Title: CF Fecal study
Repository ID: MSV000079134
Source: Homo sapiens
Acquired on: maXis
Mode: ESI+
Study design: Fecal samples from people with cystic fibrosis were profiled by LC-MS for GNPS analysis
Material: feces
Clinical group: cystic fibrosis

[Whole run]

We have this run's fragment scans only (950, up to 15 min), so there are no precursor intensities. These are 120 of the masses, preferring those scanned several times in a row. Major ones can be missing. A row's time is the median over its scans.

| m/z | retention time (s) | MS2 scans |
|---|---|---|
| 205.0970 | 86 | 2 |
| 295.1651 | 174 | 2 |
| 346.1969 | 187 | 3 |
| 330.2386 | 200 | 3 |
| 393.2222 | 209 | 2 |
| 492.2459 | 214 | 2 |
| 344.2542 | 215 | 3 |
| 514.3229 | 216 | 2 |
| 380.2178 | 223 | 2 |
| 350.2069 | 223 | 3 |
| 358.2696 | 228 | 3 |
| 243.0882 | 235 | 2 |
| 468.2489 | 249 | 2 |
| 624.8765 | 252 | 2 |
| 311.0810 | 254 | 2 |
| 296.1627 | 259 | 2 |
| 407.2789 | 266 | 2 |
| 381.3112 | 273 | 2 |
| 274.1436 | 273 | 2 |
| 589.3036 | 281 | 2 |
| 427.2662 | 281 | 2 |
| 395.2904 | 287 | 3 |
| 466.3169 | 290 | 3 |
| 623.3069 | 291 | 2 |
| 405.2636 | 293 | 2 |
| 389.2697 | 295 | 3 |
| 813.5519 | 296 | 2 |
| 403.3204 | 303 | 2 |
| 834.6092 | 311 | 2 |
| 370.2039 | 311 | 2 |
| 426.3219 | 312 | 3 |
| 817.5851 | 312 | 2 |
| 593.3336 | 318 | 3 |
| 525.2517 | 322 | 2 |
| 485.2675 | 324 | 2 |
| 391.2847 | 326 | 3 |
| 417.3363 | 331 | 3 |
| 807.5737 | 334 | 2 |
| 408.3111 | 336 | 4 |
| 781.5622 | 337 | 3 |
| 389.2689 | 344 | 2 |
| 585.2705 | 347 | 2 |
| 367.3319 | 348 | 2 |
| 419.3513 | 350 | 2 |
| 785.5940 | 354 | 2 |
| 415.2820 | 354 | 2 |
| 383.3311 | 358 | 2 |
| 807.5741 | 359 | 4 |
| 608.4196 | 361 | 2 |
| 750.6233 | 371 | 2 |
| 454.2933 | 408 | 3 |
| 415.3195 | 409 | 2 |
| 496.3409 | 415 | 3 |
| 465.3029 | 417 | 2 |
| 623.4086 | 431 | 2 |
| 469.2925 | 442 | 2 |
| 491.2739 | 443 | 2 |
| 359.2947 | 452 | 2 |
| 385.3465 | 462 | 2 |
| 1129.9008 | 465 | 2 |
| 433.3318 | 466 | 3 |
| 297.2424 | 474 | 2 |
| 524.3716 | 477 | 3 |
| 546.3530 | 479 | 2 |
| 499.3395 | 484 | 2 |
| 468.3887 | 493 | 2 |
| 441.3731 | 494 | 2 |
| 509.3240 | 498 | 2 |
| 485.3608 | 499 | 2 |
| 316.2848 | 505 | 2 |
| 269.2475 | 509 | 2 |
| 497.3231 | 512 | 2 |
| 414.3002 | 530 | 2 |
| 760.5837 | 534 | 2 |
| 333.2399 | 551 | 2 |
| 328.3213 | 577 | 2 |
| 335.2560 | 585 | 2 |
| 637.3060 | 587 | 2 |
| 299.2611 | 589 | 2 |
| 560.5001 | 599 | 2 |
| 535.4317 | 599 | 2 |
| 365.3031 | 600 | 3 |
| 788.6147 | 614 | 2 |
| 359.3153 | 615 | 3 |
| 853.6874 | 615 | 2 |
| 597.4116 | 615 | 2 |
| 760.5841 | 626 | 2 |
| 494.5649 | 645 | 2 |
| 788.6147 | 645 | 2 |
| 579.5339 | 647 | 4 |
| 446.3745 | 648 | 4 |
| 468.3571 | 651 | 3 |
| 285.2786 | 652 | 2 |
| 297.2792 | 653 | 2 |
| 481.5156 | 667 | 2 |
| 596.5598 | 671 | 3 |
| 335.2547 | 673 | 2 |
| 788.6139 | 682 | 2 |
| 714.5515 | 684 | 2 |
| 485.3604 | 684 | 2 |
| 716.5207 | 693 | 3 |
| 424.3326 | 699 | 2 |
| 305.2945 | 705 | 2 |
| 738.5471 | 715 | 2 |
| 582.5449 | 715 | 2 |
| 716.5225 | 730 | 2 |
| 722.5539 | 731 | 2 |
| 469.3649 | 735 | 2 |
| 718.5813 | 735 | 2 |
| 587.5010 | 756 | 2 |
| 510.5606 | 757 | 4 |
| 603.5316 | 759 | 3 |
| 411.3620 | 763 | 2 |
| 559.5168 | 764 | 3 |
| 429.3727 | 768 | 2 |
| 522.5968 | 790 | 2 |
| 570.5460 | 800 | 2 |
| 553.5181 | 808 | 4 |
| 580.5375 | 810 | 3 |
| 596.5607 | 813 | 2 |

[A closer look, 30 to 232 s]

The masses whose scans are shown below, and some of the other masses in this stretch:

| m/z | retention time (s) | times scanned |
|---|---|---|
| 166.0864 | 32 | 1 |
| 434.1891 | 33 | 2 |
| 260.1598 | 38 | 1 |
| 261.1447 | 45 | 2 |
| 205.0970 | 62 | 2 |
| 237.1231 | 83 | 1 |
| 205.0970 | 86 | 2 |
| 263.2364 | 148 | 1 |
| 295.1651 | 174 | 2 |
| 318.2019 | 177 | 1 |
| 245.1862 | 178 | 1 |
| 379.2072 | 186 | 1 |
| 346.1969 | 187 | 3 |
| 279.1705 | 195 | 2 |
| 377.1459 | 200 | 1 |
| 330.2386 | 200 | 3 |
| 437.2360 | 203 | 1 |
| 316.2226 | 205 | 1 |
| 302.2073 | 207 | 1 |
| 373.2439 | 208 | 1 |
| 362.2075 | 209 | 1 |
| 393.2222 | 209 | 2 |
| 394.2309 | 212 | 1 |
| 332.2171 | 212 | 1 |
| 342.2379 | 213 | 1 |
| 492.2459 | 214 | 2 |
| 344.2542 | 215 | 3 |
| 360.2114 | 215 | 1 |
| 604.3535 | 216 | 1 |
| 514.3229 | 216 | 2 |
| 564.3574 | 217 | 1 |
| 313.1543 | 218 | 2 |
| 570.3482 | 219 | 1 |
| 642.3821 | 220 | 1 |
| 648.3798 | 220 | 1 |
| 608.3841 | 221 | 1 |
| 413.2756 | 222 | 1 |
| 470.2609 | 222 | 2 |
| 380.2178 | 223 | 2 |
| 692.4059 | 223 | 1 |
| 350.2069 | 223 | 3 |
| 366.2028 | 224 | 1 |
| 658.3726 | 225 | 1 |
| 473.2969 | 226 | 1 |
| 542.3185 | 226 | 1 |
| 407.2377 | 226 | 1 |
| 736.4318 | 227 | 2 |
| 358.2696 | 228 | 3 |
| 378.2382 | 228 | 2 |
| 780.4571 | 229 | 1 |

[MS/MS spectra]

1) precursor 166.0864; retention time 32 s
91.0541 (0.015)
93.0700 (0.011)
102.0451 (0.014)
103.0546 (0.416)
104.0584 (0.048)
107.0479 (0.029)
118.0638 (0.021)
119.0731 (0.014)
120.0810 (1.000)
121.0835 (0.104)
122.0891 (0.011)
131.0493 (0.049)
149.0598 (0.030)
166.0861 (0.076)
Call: Level 2: Phenylalanine | C9H11NO2 | [M+H]+ | NC(Cc1ccccc1)C(=O)O.
Peak assignments:
- m/z 93.0700 C7H9+
- m/z 103.0546 C8H7+
- m/z 120.0810 C8H10N+
- m/z 131.0493 C9H7O+
- m/z 166.0861 C9H12NO2+ (precursor)

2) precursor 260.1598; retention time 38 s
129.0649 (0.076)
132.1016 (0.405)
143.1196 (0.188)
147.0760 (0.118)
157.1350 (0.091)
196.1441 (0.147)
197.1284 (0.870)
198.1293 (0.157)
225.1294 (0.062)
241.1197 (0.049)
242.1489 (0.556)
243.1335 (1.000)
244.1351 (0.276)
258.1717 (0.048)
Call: Ion C11H22N3O4+, likely [M+H]+ of C11H21N3O4; structure open. Class: Carboxylic acids and derivatives.
Structure candidates for C11H21N3O4 [M+H]+, most likely first:
- Gln-Ile, CCC(C)C(NC(=O)C(N)CCC(N)=O)C(=O)O 0.05
- Gln-Leu, CC(C)CC(NC(=O)C(N)CCC(N)=O)C(=O)O 0.05
- other 0.90
Peak assignments:
- m/z 129.0649 C5H9N2O2+
- m/z 132.1016 C6H14NO2+
- m/z 147.0760 C5H11N2O3+
- m/z 196.1441 C10H18N3O+
- m/z 197.1284 C10H17N2O2+
- m/z 242.1489 C11H20N3O3+
- m/z 243.1335 C11H19N2O4+

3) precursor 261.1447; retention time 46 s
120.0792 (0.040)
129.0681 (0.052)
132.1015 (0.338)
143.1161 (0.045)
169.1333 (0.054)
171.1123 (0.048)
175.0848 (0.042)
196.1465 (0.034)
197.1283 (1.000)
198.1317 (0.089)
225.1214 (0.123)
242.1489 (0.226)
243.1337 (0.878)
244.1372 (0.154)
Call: Ion C11H21N2O5+, likely [M+H]+ of C11H20N2O5; structure open.
Structure candidates for C11H20N2O5 [M+H]+, most likely first:
- Glu-Leu, CC(C)CC(NC(=O)C(N)CCC(=O)O)C(=O)O 0.34
- glutamylisoleucine, CCC(C)C(NC(=O)C(N)CCC(=O)O)C(=O)O 0.05
- other 0.61
Peak assignments:
- m/z 132.1015 C6H14NO2+
- m/z 169.1333 C9H17N2O+
- m/z 171.1123 C8H15N2O2+
- m/z 197.1283 C10H17N2O2+
- m/z 243.1337 C11H19N2O4+

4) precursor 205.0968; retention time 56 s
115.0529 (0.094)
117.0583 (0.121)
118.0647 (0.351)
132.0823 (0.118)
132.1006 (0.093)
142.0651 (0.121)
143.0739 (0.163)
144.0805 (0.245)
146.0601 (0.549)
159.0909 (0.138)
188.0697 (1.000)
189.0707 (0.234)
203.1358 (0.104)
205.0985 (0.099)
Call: [M+H]+ of Tryptophan (C11H12N2O2); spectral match. c1cccc2[nH]cc(CC(N)C(=O)O)c12.
Peak assignments:
- m/z 118.0647 C8H8N+ (*c1c[nH]c2ccccc12)
- m/z 142.0651 C10H8N+
- m/z 144.0805 C10H10N+
- m/z 146.0601 C9H8NO+
- m/z 159.0909 C10H11N2+ tryptophan immonium
- m/z 188.0697 C11H10NO2+
- m/z 205.0985 C11H13N2O2+ (precursor)

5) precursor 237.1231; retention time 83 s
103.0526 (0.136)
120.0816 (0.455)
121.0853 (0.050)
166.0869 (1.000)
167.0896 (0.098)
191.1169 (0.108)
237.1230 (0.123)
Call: Ion C12H17N2O3+, likely [M+H]+ of C12H16N2O3; structure open. Class: Carboxylic acids and derivatives.
Structure candidates for C12H16N2O3 [M+H]+, most likely first:
- Ala-phe, CC(N)C(=O)NC(Cc1ccccc1)C(=O)O 0.30
- other 0.70
Peak assignments:
- m/z 120.0816 C8H10N+
- m/z 166.0869 C9H12NO2+
- m/z 191.1169 C11H15N2O+
- m/z 237.1230 C12H17N2O3+ (precursor)

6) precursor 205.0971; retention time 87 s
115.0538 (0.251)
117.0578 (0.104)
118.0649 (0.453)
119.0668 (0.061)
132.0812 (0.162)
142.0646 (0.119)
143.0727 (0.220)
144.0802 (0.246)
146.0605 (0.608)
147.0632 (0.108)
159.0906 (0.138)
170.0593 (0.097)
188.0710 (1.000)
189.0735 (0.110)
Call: [M+H]+, C11H12N2O2, NC(Cc1c[nH]c2ccccc12)C(=O)O, Tryptophan [level 2].
Peak assignments:
- m/z 115.0538 C9H7+
- m/z 117.0578 C8H7N+•
- m/z 118.0649 C8H8N+ (*c1c[nH]c2ccccc12)
- m/z 132.0812 C9H10N+ (*Cc1c[nH]c2ccccc12)
- m/z 142.0646 C10H8N+
- m/z 143.0727 C10H9N+•
- m/z 144.0802 C10H10N+
- m/z 146.0605 C9H8NO+
- m/z 159.0906 C10H11N2+ tryptophan immonium
- m/z 170.0593 C11H8NO+
- m/z 188.0710 C11H10NO2+

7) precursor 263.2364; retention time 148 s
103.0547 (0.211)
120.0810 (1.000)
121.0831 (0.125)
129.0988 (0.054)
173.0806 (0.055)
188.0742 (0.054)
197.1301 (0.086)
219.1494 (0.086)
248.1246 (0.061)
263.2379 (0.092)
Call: No confident formula. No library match.

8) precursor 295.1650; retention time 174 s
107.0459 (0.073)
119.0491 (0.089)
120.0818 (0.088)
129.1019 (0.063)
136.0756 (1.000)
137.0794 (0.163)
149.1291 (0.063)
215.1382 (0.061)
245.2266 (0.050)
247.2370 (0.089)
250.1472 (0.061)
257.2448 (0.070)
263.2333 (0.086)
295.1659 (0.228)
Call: Likely H-Tyr-Ile-OH, CCC(C)C(NC(=O)C(N)Cc1ccc(O)cc1)C(=O)O or a close isomer (C15H22N2O4, [M+H]+).
Structure candidates for C15H22N2O4 [M+H]+, most likely first:
- H-Tyr-Ile-OH, CCC(C)C(NC(=O)C(N)Cc1ccc(O)cc1)C(=O)O 0.33
- H-Tyr-Leu-OH, CC(C)CC(NC(=O)C(N)Cc1ccc(O)cc1)C(=O)O 0.19
- H-Leu-Tyr-OH, CC(C)CC(N)C(=O)NC(Cc1ccc(O)cc1)C(=O)O 0.04
- other 0.44
Peak assignments:
- m/z 107.0459 C2H7N2O3+
- m/z 119.0491 C8H7O+
- m/z 129.1019 C6H13N2O+
- m/z 136.0756 C8H10NO+
- m/z 149.1291 C6H17N2O2+
- m/z 215.1382 C10H19N2O3+
- m/z 295.1659 C15H23N2O4+ (precursor)

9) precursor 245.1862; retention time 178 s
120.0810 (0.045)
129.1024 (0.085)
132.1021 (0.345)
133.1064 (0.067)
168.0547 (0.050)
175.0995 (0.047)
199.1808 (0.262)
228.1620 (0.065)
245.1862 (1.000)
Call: Ion C12H25N2O3+, likely [M+H]+ of C12H24N2O3; structure open. Class: Carboxylic acids and derivatives.
Structure candidates for C12H24N2O3 [M+H]+, most likely first:
- H-Leu-Ile-OH, CCC(C)C(NC(=O)C(N)CC(C)C)C(=O)O 0.15
- other 0.85
Peak assignments:
- m/z 120.0810 C8H10N+
- m/z 129.1024 C6H13N2O+
- m/z 132.1021 C6H14NO2+
- m/z 199.1808 C11H23N2O+
- m/z 245.1862 C12H25N2O3+ (precursor)

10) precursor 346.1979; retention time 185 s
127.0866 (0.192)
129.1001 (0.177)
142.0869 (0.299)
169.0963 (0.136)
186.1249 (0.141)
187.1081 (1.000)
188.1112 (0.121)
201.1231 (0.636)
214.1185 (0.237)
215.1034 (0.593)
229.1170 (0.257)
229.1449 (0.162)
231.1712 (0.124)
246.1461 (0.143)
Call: Ion formula probably C15H28N3O6+.
Structure candidates for C15H27N3O6 [M+H]+, most likely first:
- Val-Asp-Ile, CCC(C)C(NC(=O)C(CC(=O)O)NC(=O)C(N)C(C)C)C(=O)O 0.16
- Leu-Asp-Val, CC(C)CC(N)C(=O)NC(CC(=O)O)C(=O)NC(C(=O)O)C(C)C 0.09
- Asp-Val-Leu, CC(C)CC(NC(=O)C(NC(=O)C(N)CC(=O)O)C(C)C)C(=O)O 0.06
- Asp-Val-Ile, CCC(C)C(NC(=O)C(NC(=O)C(N)CC(=O)O)C(C)C)C(=O)O 0.06
- Ile-Asp-Val, CCC(C)C(N)C(=O)NC(CC(=O)O)C(=O)NC(C(=O)O)C(C)C 0.05
- other 0.58
Peak assignments:
- m/z 127.0866 C6H11N2O+
- m/z 142.0869 C7H12NO2+
- m/z 169.0963 C8H13N2O2+
- m/z 187.1081 C8H15N2O3+
- m/z 201.1231 C9H17N2O3+
- m/z 214.1185 C9H16N3O3+
- m/z 215.1034 C9H15N2O4+
- m/z 229.1170 C10H17N2O4+
- m/z 231.1712 C11H23N2O3+

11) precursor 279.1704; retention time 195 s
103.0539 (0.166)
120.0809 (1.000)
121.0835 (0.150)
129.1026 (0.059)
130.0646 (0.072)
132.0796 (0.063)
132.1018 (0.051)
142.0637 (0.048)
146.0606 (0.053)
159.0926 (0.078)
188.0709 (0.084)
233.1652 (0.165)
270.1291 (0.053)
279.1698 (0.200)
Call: Ion C15H23N2O3+, likely [M+H]+ of C15H22N2O3; structure open.
Peak assignments:
- m/z 103.0539 C8H7+
- m/z 120.0809 C8H10N+
- m/z 129.1026 C6H13N2O+
- m/z 130.0646 C9H8N+
- m/z 132.1018 C6H14NO2+
- m/z 146.0606 C9H8NO+
- m/z 233.1652 C14H21N2O+
- m/z 279.1698 C15H23N2O3+ (precursor)

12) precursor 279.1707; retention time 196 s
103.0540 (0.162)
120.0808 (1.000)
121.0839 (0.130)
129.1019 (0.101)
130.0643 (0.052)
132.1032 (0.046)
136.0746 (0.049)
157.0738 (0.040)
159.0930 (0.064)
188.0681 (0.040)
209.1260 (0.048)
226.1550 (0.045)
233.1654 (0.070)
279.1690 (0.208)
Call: Ion C15H23N2O3+, likely [M+H]+ of C15H22N2O3; structure open. This scan alone may not settle the call.
Peak assignments:
- m/z 103.0540 C8H7+
- m/z 120.0808 C8H10N+
- m/z 129.1019 C6H13N2O+
- m/z 130.0643 C9H8N+
- m/z 136.0746 C8H10NO+
- m/z 233.1654 C14H21N2O+
- m/z 279.1690 C15H23N2O3+ (precursor)

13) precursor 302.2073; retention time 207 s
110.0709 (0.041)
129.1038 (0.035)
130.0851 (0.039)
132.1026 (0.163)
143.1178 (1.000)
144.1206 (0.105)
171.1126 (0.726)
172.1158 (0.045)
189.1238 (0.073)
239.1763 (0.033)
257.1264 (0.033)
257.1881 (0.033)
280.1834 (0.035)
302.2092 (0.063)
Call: Ion C14H28N3O4+, likely [M+H]+ of C14H27N3O4; structure open.
Structure candidates for C14H27N3O4 [M+H]+, most likely first:
- Gly-Leu-Leu, CC(C)CC(NC(=O)C(CC(C)C)NC(=O)CN)C(=O)O 0.07
- Gly-Leu-Ile, CCC(C)C(NC(=O)C(CC(C)C)NC(=O)CN)C(=O)O 0.06
- CC(C)CC(N)C(=O)NCC(=O)NC(CC(C)C)C(=O)O 0.05
- other 0.82
Peak assignments:
- m/z 110.0709 C5H8N3+
- m/z 132.1026 C6H14NO2+
- m/z 143.1178 C7H15N2O+
- m/z 171.1126 C8H15N2O2+
- m/z 189.1238 C8H17N2O3+
- m/z 302.2092 C14H28N3O4+ (precursor)

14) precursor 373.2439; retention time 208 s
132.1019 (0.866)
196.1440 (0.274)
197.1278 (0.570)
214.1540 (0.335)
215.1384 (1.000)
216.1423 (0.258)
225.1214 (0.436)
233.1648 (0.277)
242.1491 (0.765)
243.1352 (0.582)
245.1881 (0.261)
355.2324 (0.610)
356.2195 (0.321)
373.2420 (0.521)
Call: [M+H]+ of C17H32N4O5; a weak lead is Gln-Leu-Leu, CC(C)CC(NC(=O)C(CC(C)C)NC(=O)C(N)CCC(N)=O)C(=O)O or something close to it. This scan alone may not settle the call.
Structure candidates for C17H32N4O5 [M+H]+, most likely first:
- Gln-Leu-Leu, CC(C)CC(NC(=O)C(CC(C)C)NC(=O)C(N)CCC(N)=O)C(=O)O 0.16
- Gln-Leu-Ile, CCC(C)C(NC(=O)C(CC(C)C)NC(=O)C(N)CCC(N)=O)C(=O)O 0.05
- Gln-Ile-Ile, CCC(C)C(NC(=O)C(NC(=O)C(N)CCC(N)=O)C(C)CC)C(=O)O 0.04
- Gln-Ile-Leu, CCC(C)C(NC(=O)C(N)CCC(N)=O)C(=O)NC(CC(C)C)C(=O)O 0.04
- Leu-Gln-Leu, CC(C)CC(N)C(=O)NC(CCC(N)=O)C(=O)NC(CC(C)C)C(=O)O 0.03
- other 0.68
Peak assignments:
- m/z 132.1019 C6H14NO2+
- m/z 196.1440 C10H18N3O+
- m/z 197.1278 C10H17N2O2+
- m/z 214.1540 C10H20N3O2+
- m/z 215.1384 C10H19N2O3+
- m/z 233.1648 C14H21N2O+
- m/z 242.1491 C11H20N3O3+
- m/z 243.1352 C14H17N3O+•
- m/z 245.1881 C15H23N3+•
- m/z 355.2324 C17H31N4O4+
- m/z 373.2420 C17H33N4O5+ (precursor)

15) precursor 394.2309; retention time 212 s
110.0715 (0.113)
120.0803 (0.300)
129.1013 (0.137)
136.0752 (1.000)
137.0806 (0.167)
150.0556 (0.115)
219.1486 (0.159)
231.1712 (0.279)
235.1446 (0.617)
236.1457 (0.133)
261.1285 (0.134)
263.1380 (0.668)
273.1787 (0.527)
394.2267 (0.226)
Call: Fragments with one fitting formula: 120.0803 C8H10N+. Possible markers: 120.0803 (phenylalanine immonium). No confident formula. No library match.

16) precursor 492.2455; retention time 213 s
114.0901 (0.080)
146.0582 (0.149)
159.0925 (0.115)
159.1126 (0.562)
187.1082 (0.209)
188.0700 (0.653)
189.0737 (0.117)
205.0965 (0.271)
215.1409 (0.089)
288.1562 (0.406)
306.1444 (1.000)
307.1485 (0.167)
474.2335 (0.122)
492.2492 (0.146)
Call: Ion C23H34N5O7+, likely [M+H]+ of C23H33N5O7; structure open.
Structure candidates for C23H33N5O7 [M+H]+, most likely first:
- CC(C)C(NC(=O)C(N)CO)C(=O)NC(C(=O)NC(Cc1c[nH]c2ccccc12)C(=O)O)C(C)O (in silico) 0.18
- other 0.82
Peak assignments:
- m/z 159.0925 C10H11N2+
- m/z 159.1126 C7H15N2O2+
- m/z 187.1082 C8H15N2O3+
- m/z 188.0700 C11H10NO2+
- m/z 205.0965 C11H13N2O2+
- m/z 288.1562 C12H22N3O5+
- m/z 306.1444 C15H20N3O4+
- m/z 474.2335 C23H32N5O6+
- m/z 492.2492 C23H34N5O7+ (precursor)

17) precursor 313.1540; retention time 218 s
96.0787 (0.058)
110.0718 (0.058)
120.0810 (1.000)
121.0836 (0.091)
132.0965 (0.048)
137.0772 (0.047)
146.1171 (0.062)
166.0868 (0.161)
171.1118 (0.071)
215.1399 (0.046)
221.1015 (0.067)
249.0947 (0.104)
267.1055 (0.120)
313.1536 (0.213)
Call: [M+H]+ of C18H20N2O3; a weak lead is Phe-Phe, NC(Cc1ccccc1)C(=O)NC(Cc1ccccc1)C(=O)O or something close to it. Class: Carboxylic acids and derivatives.
Structure candidates for C18H20N2O3 [M+H]+, most likely first:
- Phe-Phe, NC(Cc1ccccc1)C(=O)NC(Cc1ccccc1)C(=O)O 0.34
- other 0.66
Peak assignments:
- m/z 120.0810 C8H10N+
- m/z 166.0868 C9H12NO2+
- m/z 171.1118 C8H15N2O2+
- m/z 313.1536 C18H21N2O3+ (precursor)

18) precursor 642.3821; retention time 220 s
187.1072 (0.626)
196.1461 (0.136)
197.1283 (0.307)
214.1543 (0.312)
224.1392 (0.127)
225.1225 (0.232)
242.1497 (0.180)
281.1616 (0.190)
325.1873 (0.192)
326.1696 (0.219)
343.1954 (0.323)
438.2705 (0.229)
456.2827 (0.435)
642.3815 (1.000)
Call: Ion C29H52N7O9+, likely [M+H]+ of C29H51N7O9; structure open.
Peak assignments:
- m/z 187.1072 C8H15N2O3+
- m/z 197.1283 C10H17N2O2+
- m/z 214.1543 C10H20N3O2+
- m/z 224.1392 C11H18N3O2+
- m/z 225.1225 C11H17N2O3+
- m/z 242.1497 C11H20N3O3+
- m/z 281.1616 C13H21N4O3+
- m/z 325.1873 C15H25N4O4+
- m/z 343.1954 C14H31O9+
- m/z 642.3815 C29H52N7O9+ (precursor)

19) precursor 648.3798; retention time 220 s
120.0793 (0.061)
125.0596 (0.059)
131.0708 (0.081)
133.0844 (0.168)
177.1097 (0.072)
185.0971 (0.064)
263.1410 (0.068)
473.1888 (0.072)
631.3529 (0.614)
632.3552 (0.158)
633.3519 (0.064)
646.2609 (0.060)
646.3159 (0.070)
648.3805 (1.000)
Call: The ion is C28H58NO15+. This scan alone may not settle the call.

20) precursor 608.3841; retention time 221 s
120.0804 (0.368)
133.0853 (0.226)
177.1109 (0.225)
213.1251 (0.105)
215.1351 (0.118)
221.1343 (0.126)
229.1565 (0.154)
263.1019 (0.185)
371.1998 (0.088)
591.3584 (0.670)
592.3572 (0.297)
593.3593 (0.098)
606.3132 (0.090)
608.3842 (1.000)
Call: Ion formula probably C26H58NO14+. This scan alone may not settle the call.

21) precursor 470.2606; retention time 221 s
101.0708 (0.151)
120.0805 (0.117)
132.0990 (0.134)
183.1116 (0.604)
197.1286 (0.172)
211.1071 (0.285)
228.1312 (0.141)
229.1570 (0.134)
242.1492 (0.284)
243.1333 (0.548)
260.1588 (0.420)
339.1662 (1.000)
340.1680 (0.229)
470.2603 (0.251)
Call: Ion C21H36N5O7+, likely [M+H]+ of C21H35N5O7; structure open.
Structure candidates for C21H35N5O7 [M+H]+, most likely first:
- CC(C)CC(NC(=O)C(CCC(N)=O)NC(=O)C(NC(=O)C1CCC(=O)N1)C(C)C)C(=O)O (in silico) 0.12
- CCC(C)C(NC(=O)C(CCC(N)=O)NC(=O)C(NC(=O)C1CCC(=O)N1)C(C)C)C(=O)O (in silico) 0.07
- other 0.81
Peak assignments:
- m/z 101.0708 C4H9N2O+
- m/z 120.0805 C8H10N+
- m/z 197.1286 C10H17N2O2+
- m/z 211.1071 C10H15N2O3+
- m/z 228.1312 C5H18N5O5+
- m/z 229.1570 C14H19N3+•
- m/z 242.1492 C11H20N3O3+
- m/z 243.1333 C11H19N2O4+
- m/z 339.1662 C15H23N4O5+
- m/z 470.2603 C21H36N5O7+ (precursor)

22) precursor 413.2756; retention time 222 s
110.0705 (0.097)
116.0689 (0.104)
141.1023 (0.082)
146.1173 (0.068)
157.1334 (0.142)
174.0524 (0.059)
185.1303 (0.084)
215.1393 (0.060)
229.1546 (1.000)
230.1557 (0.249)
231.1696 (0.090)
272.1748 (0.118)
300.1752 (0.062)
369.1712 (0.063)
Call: Ion C20H37N4O5+, likely [M+H]+ of C20H36N4O5; structure open. Class: Polypeptides.
Peak assignments:
- m/z 110.0705 C5H8N3+
- m/z 141.1023 C7H13N2O+
- m/z 146.1173 C7H16NO2+
- m/z 157.1334 C8H17N2O+
- m/z 215.1393 C10H19N2O3+
- m/z 229.1546 C11H21N2O3+
- m/z 231.1696 C11H23N2O3+

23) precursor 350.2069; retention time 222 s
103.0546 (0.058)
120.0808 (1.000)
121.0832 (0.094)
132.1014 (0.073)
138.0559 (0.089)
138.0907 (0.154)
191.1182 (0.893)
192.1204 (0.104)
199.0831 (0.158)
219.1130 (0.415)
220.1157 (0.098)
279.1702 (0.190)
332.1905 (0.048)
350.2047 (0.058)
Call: Ion C18H28N3O4+, likely [M+H]+ of C18H27N3O4; structure open.
Structure candidates for C18H27N3O4 [M+H]+, most likely first:
- Ala-Phe-Leu, CC(C)CC(NC(=O)C(Cc1ccccc1)NC(=O)C(C)N)C(=O)O 0.10
- Ala-Phe-Ile, CCC(C)C(NC(=O)C(Cc1ccccc1)NC(=O)C(C)N)C(=O)O 0.06
- other 0.84
Peak assignments:
- m/z 103.0546 C8H7+
- m/z 120.0808 C8H10N+
- m/z 132.1014 C6H14NO2+
- m/z 138.0907 C8H12NO+
- m/z 191.1182 C11H15N2O+
- m/z 199.0831 C9H13NO4+•
- m/z 219.1130 C12H15N2O2+
- m/z 279.1702 C15H23N2O3+
- m/z 350.2047 C18H28N3O4+ (precursor)

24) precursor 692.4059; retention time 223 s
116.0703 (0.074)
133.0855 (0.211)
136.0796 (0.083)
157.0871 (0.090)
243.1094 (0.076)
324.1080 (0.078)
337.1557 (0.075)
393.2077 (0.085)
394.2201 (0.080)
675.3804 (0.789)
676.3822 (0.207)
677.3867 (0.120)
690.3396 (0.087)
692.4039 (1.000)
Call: Ion C30H62NO16+, likely [M+NH4]+ of C30H58O16; structure open. This scan alone may not settle the call.
Structure candidates for C30H58O16 [M+NH4]+, most likely first:
- OCCOCCOCCOCCOCCOCCOC1COC2C(OCCOCCOCCOCCOCCOCCO)COC12 (in silico) 0.07
- O=C(O)CCCCC(=O)OCCOCCOCCOCCOCCOCCOCCOCCOCCOCCOCCOCCO 0.03
- O=C(CCCCC(=O)OCCOCCOCCOCCOCCOCCO)OCCOCCOCCOCCOCCOCCO (in silico) 0.03
- other 0.87
Peak assignments:
- m/z 133.0855 C6H13O3+
- m/z 324.1080 C15H18NO7+
- m/z 675.3804 C30H59O16+
- m/z 692.4039 C30H62NO16+ (precursor)

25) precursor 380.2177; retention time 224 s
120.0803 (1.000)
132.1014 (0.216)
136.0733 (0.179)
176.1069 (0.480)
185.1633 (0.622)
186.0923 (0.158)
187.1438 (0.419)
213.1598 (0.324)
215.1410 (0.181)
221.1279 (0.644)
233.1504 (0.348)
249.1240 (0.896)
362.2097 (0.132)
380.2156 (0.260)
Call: Ion C19H30N3O5+, likely [M+H]+ of C19H29N3O5; structure open.
Structure candidates for C19H29N3O5 [M+H]+, most likely first:
- Phe-Thr-Ile, CCC(C)C(NC(=O)C(NC(=O)C(N)Cc1ccccc1)C(C)O)C(=O)O 0.06
- Thr-Phe-Leu, CC(C)CC(NC(=O)C(Cc1ccccc1)NC(=O)C(N)C(C)O)C(=O)O 0.04
- other 0.90
Peak assignments:
- m/z 120.0803 C8H10N+
- m/z 132.1014 C6H14NO2+
- m/z 176.1069 C11H14NO+
- m/z 187.1438 C9H19N2O2+
- m/z 213.1598 C11H21N2O2+
- m/z 215.1410 C13H17N3+•
- m/z 221.1279 C12H17N2O2+
- m/z 233.1504 C10H21N2O4+
- m/z 249.1240 C13H17N2O3+
- m/z 380.2156 C19H30N3O5+ (precursor)

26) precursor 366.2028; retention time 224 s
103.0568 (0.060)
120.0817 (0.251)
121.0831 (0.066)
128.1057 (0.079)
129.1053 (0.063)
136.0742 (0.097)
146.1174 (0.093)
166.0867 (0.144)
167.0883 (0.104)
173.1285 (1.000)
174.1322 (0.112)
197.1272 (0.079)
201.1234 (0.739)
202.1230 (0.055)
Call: Ion C18H28N3O5+, likely [M+H]+ of C18H27N3O5; structure open.
Structure candidates for C18H27N3O5 [M+H]+, most likely first:
- Ser-Leu-Phe, CC(C)CC(NC(=O)C(N)CO)C(=O)NC(Cc1ccccc1)C(=O)O 0.08
- Ser-Ile-Phe, CCC(C)C(NC(=O)C(N)CO)C(=O)NC(Cc1ccccc1)C(=O)O 0.05
- other 0.87
Peak assignments:
- m/z 146.1174 C7H16NO2+
- m/z 166.0867 C9H12NO2+
- m/z 173.1285 C8H17N2O2+
- m/z 201.1234 C9H17N2O3+
- m/z 202.1230 C13H16NO+

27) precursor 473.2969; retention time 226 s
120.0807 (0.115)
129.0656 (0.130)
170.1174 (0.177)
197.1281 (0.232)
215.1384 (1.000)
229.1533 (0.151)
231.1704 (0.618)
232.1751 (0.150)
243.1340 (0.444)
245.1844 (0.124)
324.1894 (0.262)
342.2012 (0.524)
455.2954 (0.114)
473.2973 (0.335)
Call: Ion C22H41N4O7+, likely [M+H]+ of C22H40N4O7; structure open.
Peak assignments:
- m/z 120.0807 C8H10N+
- m/z 129.0656 C5H9N2O2+
- m/z 170.1174 C9H16NO2+
- m/z 197.1281 C10H17N2O2+
- m/z 215.1384 C10H19N2O3+
- m/z 229.1533 C11H21N2O3+
- m/z 231.1704 C11H23N2O3+
- m/z 243.1340 C11H19N2O4+
- m/z 342.2012 C16H28N3O5+
- m/z 473.2973 C22H41N4O7+ (precursor)

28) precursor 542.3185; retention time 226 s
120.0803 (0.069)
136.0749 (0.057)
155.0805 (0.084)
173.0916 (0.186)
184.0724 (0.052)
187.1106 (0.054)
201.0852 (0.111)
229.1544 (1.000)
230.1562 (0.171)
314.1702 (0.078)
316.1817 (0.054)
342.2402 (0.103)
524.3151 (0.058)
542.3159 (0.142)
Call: Ion C25H44N5O8+, likely [M+H]+ of C25H43N5O8; structure open.
Peak assignments:
- m/z 120.0803 C8H10N+
- m/z 136.0749 C8H10NO+
- m/z 155.0805 C7H11N2O2+
- m/z 173.0916 C7H13N2O3+
- m/z 201.0852 C6H11N5O3+•
- m/z 229.1544 C11H21N2O3+
- m/z 314.1702 C14H24N3O5+
- m/z 316.1817 C9H26N5O7+
- m/z 542.3159 C25H44N5O8+ (precursor)

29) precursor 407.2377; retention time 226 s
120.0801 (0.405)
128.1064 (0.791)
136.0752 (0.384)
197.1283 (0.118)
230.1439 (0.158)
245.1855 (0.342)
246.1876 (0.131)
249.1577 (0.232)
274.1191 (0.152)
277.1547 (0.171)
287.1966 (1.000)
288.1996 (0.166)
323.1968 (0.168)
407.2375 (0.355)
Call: Neutral losses: C6H10O5 to 245.1855. Fragments with one fitting formula: 120.0801 C8H10N+. Possible markers: 120.0801 (phenylalanine immonium). Candidate ion formulas, none certain: C18H35N2O8+ 0.25. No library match.

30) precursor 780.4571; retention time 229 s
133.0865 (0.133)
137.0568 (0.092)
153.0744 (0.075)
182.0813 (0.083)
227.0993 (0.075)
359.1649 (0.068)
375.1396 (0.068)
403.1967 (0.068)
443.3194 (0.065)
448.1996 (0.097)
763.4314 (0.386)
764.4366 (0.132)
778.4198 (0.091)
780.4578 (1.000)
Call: Neutral losses: NH3 to 763.4314. Fragments with one fitting formula: 133.0865 C6H13O3+. Possible markers: 133.0865 (polyethylene glycol unit). No confident formula. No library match.

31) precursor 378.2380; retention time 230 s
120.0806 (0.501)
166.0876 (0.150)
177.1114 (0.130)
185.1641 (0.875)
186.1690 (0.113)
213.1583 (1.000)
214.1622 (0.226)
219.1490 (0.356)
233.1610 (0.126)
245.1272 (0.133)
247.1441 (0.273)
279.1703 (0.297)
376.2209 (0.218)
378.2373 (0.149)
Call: The ion is C20H32N3O4+.
Peak assignments:
- m/z 120.0806 C8H10N+
- m/z 185.1641 C10H21N2O+
- m/z 219.1490 C13H19N2O+
- m/z 245.1272 C14H17N2O2+
- m/z 247.1441 C14H19N2O2+
- m/z 279.1703 C15H23N2O3+
- m/z 378.2373 C20H32N3O4+ (precursor)

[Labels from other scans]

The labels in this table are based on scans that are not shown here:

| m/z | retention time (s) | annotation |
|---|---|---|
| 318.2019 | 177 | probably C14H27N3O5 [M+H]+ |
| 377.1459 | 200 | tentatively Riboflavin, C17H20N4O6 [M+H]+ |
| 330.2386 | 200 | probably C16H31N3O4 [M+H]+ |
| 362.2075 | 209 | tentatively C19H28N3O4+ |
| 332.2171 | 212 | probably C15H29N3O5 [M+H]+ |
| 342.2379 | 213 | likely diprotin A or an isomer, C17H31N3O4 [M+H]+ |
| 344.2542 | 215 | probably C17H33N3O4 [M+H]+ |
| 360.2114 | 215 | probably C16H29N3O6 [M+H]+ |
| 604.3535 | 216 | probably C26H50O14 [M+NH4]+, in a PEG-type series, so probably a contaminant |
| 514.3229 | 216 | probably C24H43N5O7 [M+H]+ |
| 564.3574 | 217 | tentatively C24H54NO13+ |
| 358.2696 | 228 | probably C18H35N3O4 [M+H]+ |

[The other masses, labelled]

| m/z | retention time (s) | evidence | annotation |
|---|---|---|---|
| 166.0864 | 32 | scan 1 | putatively Phenylalanine, C9H11NO2 [M+H]+ |
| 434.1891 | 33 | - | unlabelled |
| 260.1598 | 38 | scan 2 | probably C11H21N3O4 [M+H]+ |
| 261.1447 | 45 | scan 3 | probably C11H20N2O5 [M+H]+ |
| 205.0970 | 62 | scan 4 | putatively Tryptophan, C11H12N2O2 [M+H]+ |
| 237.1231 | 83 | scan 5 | probably C12H16N2O3 [M+H]+ |
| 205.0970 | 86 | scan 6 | putatively Tryptophan, C11H12N2O2 [M+H]+ |
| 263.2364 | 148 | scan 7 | unlabelled |
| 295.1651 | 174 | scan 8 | likely H-Tyr-Ile-OH or an isomer, C15H22N2O4 [M+H]+ |
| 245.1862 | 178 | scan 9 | probably C12H24N2O3 [M+H]+ |
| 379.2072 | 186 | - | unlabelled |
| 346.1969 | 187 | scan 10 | tentatively C15H28N3O6+ |
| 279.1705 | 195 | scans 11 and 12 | probably C15H22N2O3 [M+H]+ |
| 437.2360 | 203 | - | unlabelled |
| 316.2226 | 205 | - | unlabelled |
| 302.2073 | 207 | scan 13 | probably C14H27N3O4 [M+H]+ |
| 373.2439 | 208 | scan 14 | tentatively Gln-Leu-Leu or an isomer, C17H32N4O5 [M+H]+ |
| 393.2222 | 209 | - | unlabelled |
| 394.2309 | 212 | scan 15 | unlabelled |
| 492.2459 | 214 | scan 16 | probably C23H33N5O7 [M+H]+ |
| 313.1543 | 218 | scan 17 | tentatively Phe-Phe or an isomer, C18H20N2O3 [M+H]+ |
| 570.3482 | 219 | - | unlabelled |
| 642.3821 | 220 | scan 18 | probably C29H51N7O9 [M+H]+ |
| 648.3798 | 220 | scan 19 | probably C28H58NO15+, in a PEG-type series, so probably a contaminant |
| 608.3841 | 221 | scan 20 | tentatively C26H58NO14+ |
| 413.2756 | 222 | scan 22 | probably C20H36N4O5 [M+H]+ |
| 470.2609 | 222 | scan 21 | probably C21H35N5O7 [M+H]+ |
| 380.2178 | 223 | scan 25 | probably C19H29N3O5 [M+H]+ |
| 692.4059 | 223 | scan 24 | probably C30H58O16 [M+NH4]+, in a PEG-type series, so probably a contaminant |
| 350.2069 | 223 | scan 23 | probably C18H27N3O4 [M+H]+ |
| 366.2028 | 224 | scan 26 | probably C18H27N3O5 [M+H]+ |
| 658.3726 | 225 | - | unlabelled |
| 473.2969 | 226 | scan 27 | probably C22H40N4O7 [M+H]+ |
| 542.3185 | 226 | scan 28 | probably C25H43N5O8 [M+H]+ |
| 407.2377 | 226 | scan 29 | unlabelled |
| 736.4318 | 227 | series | probably an ethoxylated polymer, in a series with steps of C2H4O |
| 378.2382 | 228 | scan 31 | C20H32N3O4+ |
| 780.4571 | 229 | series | probably an ethoxylated polymer, in a series with steps of C2H4O |